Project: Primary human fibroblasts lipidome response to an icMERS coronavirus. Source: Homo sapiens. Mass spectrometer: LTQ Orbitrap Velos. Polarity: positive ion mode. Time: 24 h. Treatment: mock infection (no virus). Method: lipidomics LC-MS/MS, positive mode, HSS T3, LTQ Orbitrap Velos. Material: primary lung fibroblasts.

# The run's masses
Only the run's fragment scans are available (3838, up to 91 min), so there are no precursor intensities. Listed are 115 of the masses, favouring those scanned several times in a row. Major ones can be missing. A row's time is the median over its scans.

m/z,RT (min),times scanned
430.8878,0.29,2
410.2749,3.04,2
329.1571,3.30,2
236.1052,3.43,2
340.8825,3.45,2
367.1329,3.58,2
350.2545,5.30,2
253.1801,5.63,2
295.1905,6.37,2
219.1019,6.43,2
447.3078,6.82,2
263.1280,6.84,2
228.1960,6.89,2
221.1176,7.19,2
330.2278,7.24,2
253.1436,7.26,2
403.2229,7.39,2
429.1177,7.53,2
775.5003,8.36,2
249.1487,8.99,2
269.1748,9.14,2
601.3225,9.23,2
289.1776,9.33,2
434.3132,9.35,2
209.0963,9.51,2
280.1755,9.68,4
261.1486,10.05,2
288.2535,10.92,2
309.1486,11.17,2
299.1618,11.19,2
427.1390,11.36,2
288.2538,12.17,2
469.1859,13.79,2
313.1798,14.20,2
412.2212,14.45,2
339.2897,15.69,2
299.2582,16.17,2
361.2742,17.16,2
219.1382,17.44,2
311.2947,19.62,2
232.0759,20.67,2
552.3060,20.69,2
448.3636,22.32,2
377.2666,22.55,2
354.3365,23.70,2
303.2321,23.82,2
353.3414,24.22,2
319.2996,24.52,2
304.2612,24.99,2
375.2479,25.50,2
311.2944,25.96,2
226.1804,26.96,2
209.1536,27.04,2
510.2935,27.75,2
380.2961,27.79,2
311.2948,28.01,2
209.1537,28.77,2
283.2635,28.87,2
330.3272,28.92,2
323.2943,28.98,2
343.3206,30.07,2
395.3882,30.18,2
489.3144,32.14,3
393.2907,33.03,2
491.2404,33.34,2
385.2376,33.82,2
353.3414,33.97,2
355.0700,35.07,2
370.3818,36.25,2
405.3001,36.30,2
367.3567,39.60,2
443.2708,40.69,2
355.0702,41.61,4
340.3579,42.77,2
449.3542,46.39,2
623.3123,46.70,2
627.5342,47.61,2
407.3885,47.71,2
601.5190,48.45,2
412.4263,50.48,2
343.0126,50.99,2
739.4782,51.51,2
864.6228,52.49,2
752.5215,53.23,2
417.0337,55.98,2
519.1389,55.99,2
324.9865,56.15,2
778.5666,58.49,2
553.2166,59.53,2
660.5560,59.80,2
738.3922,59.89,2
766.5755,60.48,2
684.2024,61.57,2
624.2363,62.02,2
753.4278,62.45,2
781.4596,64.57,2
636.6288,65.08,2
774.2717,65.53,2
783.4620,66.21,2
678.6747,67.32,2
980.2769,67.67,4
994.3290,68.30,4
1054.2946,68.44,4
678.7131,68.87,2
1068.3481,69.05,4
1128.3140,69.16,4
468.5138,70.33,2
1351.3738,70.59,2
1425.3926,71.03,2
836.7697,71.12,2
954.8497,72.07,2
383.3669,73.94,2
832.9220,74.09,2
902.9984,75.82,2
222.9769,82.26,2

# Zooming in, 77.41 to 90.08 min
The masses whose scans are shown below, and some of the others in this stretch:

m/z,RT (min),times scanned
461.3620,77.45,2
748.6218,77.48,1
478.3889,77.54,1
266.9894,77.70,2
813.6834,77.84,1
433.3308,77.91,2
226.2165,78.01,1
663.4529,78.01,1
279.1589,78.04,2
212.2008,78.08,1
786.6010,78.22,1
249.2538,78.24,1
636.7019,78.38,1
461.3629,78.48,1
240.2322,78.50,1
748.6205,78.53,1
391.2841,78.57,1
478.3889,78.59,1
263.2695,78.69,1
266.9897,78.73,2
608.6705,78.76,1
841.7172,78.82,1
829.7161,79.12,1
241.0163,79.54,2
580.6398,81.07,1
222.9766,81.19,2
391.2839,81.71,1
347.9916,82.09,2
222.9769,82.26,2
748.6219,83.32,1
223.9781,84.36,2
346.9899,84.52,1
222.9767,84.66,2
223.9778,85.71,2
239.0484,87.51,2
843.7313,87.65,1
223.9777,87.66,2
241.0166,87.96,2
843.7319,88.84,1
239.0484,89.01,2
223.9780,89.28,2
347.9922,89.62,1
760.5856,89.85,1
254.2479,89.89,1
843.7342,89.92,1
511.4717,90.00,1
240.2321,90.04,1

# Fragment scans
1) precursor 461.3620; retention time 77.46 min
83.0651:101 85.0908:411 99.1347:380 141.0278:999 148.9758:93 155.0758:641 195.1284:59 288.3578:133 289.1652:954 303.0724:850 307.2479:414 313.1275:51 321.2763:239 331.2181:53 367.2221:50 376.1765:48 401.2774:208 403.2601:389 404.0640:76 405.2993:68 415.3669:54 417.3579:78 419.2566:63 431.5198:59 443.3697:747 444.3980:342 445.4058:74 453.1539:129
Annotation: Tentative composition C29H49O4+. A better scan would help confirm this. Some main peaks are unassigned, so the spectrum may be mixed.

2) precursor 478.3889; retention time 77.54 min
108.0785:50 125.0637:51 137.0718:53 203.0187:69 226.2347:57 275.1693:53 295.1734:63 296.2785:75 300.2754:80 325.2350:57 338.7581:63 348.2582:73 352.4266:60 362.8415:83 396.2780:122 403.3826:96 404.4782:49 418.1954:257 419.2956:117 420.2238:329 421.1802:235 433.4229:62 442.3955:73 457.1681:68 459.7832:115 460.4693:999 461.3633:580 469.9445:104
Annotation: Tentative composition C29H52NO4+. Some main peaks are unassigned, so the spectrum may be mixed.

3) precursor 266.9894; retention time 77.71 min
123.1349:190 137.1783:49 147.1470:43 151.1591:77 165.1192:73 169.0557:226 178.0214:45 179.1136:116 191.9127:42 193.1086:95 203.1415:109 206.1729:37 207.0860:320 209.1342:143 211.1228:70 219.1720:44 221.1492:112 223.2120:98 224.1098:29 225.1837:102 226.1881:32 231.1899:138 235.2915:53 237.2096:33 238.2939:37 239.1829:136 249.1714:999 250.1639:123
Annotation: Reads as inorganic or metal-containing ion. A better scan would help confirm this.

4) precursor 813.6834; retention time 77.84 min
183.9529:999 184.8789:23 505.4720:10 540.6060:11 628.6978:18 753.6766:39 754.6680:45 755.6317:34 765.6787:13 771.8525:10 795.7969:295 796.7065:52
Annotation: Tentative composition C47H94N2O6P+. A better scan would help confirm this. Some main peaks are unassigned, so the spectrum may be mixed.

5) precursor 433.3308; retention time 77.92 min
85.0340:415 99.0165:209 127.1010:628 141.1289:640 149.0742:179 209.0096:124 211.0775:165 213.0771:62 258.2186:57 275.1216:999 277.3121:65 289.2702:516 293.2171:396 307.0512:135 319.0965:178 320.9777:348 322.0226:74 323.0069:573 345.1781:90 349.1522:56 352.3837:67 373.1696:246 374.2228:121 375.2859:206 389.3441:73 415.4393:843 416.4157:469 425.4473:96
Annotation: Tentative composition C27H45O4+. Some main peaks are unassigned, so the spectrum may be mixed.

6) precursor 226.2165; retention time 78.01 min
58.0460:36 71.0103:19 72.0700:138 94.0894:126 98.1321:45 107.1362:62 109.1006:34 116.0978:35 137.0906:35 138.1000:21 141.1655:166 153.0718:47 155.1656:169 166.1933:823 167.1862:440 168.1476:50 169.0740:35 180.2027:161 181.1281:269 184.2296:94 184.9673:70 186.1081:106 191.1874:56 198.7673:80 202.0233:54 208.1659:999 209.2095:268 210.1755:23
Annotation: Composition C14H28NO+; not identified further. A better scan would help confirm this. Some main peaks are unassigned, so the spectrum may be mixed.

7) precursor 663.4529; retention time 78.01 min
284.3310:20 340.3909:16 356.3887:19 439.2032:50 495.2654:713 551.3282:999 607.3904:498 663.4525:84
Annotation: [M+H]+ of C42H63O4P, probably Tris(2,4-di-tert-butylphenyl)phosphate, CC(C)(C)c1ccc(OP(=O)(Oc2ccc(C(C)(C)C)cc2C(C)(C)C)Oc2ccc(C(C)(C)C)cc2C(C)(C)C)c(C(C)(C)C)c1.
Structure candidates for C42H63O4P [M+H]+, most likely first: Tris(2,4-di-tert-butylphenyl)phosphate, CC(C)(C)c1ccc(OP(=O)(Oc2ccc(C(C)(C)C)cc2C(C)(C)C)Oc2ccc(C(C)(C)C)cc2C(C)(C)C)c(C(C)(C)C)c1 (0.80) | tris(3,5-ditert-butylphenyl) phosphate, CC(C)(C)c1cc(OP(=O)(Oc2cc(C(C)(C)C)cc(C(C)(C)C)c2)Oc2cc(C(C)(C)C)cc(C(C)(C)C)c2)cc(C(C)(C)C)c1 (0.04) | none of these (0.16)
Fragment ions: m/z 663.4525 C42H64O4P+ precursor | m/z 607.3904 C38H56O4P+ (C4H8 lost) | m/z 551.3282 C34H48O4P+ | m/z 495.2654 C30H40O4P+ | m/z 439.2032 C26H32O4P+

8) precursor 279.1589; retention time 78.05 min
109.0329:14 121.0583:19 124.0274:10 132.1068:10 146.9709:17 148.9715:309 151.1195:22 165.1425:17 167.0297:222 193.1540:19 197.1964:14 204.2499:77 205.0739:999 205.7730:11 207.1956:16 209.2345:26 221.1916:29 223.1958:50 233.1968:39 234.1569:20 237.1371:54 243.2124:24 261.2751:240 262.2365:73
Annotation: Composition C16H23O4+; not identified further. A better scan would help confirm this. Some main peaks are unassigned, so the spectrum may be mixed.

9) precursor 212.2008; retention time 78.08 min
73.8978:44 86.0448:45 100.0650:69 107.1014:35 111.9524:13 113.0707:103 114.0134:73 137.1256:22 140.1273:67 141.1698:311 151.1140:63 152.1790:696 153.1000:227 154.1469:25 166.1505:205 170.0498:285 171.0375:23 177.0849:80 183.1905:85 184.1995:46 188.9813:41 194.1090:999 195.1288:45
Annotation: Tentative composition C13H26NO+. Some main peaks are unassigned, so the spectrum may be mixed.

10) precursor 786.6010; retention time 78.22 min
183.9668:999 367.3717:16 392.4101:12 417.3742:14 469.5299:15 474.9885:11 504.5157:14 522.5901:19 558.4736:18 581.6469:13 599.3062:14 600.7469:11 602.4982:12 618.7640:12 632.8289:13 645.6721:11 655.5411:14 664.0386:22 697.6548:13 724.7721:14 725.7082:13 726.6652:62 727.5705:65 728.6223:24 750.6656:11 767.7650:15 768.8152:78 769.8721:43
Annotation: Tentative composition C44H85NO8P+. Some main peaks are unassigned, so the spectrum may be mixed.

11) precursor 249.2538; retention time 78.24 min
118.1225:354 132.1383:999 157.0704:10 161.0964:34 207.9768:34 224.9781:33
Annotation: Low-mass fragments fit 132.1383 C7H18NO+, 118.1225 C6H16NO+.

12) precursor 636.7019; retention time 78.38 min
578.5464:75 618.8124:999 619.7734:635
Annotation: Tentative composition C43H90NO+.

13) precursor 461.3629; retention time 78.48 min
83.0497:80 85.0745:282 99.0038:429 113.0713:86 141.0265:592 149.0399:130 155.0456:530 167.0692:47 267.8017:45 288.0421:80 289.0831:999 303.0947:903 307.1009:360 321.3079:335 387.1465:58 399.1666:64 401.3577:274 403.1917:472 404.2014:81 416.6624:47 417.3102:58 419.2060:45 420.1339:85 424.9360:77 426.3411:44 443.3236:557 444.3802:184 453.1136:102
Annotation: Tentative composition C29H49O4+. A better scan would help confirm this. Some main peaks are unassigned, so the spectrum may be mixed.

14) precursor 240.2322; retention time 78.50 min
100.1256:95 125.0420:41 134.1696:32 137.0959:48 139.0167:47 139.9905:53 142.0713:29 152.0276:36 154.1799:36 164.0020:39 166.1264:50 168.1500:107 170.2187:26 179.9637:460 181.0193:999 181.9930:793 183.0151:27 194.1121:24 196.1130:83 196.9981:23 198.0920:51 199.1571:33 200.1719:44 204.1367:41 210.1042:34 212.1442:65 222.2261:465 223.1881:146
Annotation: Tentative composition C15H30NO+. Some main peaks are unassigned, so the spectrum may be mixed.

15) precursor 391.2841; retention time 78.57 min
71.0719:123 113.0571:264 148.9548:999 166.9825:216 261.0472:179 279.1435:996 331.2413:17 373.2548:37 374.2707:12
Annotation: Tentative composition C24H39O4+. Some main peaks are unassigned, so the spectrum may be mixed.

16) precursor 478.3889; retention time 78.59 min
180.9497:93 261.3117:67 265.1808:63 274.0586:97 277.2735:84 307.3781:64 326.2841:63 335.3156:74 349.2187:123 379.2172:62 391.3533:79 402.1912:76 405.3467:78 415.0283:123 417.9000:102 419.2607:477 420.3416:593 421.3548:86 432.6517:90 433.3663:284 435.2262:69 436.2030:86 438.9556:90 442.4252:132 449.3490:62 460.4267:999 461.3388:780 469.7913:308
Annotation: Tentative composition C29H52NO4+. A better scan would help confirm this. Some main peaks are unassigned, so the spectrum may be mixed.

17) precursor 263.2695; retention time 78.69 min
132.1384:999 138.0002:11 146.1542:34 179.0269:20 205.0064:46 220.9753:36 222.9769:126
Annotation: Tentative composition C14H35N2O2+.
Fragment ions: m/z 132.1384 C7H18NO+

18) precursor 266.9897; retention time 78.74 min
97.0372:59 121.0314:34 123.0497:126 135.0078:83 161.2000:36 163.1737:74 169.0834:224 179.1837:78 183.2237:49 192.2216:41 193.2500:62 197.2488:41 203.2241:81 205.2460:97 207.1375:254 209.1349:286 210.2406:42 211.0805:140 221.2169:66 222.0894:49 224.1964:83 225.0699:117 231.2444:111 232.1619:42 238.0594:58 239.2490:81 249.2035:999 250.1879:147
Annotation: Reads as inorganic or metal-containing ion. A better scan would help confirm this.

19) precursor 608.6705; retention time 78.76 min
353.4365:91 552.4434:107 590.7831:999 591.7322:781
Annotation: Tentative composition C41H86NO+.

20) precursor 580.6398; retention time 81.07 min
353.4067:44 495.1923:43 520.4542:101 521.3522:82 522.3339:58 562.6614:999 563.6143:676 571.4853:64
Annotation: Tentative composition C39H82NO+.

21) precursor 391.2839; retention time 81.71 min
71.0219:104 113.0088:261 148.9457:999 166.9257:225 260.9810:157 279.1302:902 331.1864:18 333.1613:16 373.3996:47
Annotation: Tentative composition C24H39O4+. A better scan would help confirm this. Some main peaks are unassigned, so the spectrum may be mixed.

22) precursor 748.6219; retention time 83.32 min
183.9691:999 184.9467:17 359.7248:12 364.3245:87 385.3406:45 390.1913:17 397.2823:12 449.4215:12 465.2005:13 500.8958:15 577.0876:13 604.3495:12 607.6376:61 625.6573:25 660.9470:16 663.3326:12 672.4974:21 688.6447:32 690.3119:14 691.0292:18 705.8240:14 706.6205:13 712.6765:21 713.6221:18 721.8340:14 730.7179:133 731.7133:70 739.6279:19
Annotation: Tentative composition C42H87NO7P+. Some main peaks are unassigned, so the spectrum may be mixed.

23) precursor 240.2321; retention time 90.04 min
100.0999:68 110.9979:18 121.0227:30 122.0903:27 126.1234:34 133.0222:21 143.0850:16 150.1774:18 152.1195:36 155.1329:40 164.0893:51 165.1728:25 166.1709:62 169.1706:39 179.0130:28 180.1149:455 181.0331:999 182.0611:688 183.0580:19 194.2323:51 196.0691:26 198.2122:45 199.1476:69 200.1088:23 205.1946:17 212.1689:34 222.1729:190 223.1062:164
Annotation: Tentative composition C15H30NO+. Some main peaks are unassigned, so the spectrum may be mixed.

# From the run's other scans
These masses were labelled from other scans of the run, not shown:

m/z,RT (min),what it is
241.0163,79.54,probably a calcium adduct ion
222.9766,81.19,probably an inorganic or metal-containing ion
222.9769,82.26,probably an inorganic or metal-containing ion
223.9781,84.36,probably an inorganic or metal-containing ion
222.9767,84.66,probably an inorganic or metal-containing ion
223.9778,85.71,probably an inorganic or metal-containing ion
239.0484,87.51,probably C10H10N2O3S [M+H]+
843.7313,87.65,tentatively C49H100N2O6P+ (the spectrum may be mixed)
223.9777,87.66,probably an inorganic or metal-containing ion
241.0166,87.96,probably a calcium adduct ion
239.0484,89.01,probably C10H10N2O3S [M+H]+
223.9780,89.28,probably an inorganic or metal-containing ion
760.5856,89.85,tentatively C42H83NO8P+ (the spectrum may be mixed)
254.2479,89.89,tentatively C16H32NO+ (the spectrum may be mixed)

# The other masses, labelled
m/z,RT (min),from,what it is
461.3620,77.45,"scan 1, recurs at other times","tentatively C29H49O4+ (the spectrum may be mixed) (perhaps background, or a peak's tail)"
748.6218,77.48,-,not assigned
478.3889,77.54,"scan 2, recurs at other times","tentatively C29H52NO4+ (the spectrum may be mixed) (perhaps background, or a peak's tail)"
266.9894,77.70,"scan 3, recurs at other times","probably an inorganic or metal-containing ion (perhaps background, or a peak's tail)"
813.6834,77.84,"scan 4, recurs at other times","tentatively C47H94N2O6P+ (the spectrum may be mixed) (perhaps background, or a peak's tail)"
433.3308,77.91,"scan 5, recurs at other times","tentatively C27H45O4+ (the spectrum may be mixed) (perhaps background, or a peak's tail)"
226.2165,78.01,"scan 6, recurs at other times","probably C14H28NO+ (the spectrum may be mixed) (perhaps background, or a peak's tail)"
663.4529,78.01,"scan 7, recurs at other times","likely Tris(2,4-di-tert-butylphenyl)phosphate, C42H63O4P [M+H]+, usually a lab contaminant (perhaps background, or a peak's tail)"
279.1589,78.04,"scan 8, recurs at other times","probably C16H23O4+ (the spectrum may be mixed) (perhaps background, or a peak's tail)"
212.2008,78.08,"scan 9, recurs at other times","tentatively C13H26NO+ (the spectrum may be mixed) (perhaps background, or a peak's tail)"
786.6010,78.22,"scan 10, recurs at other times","tentatively C44H85NO8P+ (the spectrum may be mixed) (perhaps background, or a peak's tail)"
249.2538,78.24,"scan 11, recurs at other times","not assigned (perhaps background, or a peak's tail)"
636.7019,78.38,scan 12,tentatively C43H90NO+
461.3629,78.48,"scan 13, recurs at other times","tentatively C29H49O4+ (the spectrum may be mixed) (perhaps background, or a peak's tail)"
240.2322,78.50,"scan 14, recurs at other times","tentatively C15H30NO+ (the spectrum may be mixed) (perhaps background, or a peak's tail)"
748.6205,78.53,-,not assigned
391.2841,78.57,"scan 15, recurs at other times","tentatively C24H39O4+ (the spectrum may be mixed) (perhaps background, or a peak's tail)"
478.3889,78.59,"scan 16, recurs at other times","tentatively C29H52NO4+ (the spectrum may be mixed) (perhaps background, or a peak's tail)"
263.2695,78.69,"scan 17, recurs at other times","tentatively C14H35N2O2+ (perhaps background, or a peak's tail)"
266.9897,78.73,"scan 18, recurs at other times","probably an inorganic or metal-containing ion (perhaps background, or a peak's tail)"
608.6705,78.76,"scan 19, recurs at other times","tentatively C41H86NO+ (perhaps background, or a peak's tail)"
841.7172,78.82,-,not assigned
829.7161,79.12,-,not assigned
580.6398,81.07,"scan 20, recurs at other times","tentatively C39H82NO+ (perhaps background, or a peak's tail)"
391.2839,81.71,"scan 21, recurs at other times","tentatively C24H39O4+ (the spectrum may be mixed) (perhaps background, or a peak's tail)"
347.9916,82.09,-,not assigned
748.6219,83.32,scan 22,tentatively C42H87NO7P+ (the spectrum may be mixed)
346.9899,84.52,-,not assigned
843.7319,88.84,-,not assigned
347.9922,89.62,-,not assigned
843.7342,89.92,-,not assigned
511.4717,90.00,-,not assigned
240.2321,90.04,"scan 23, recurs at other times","tentatively C15H30NO+ (the spectrum may be mixed) (perhaps background, or a peak's tail)"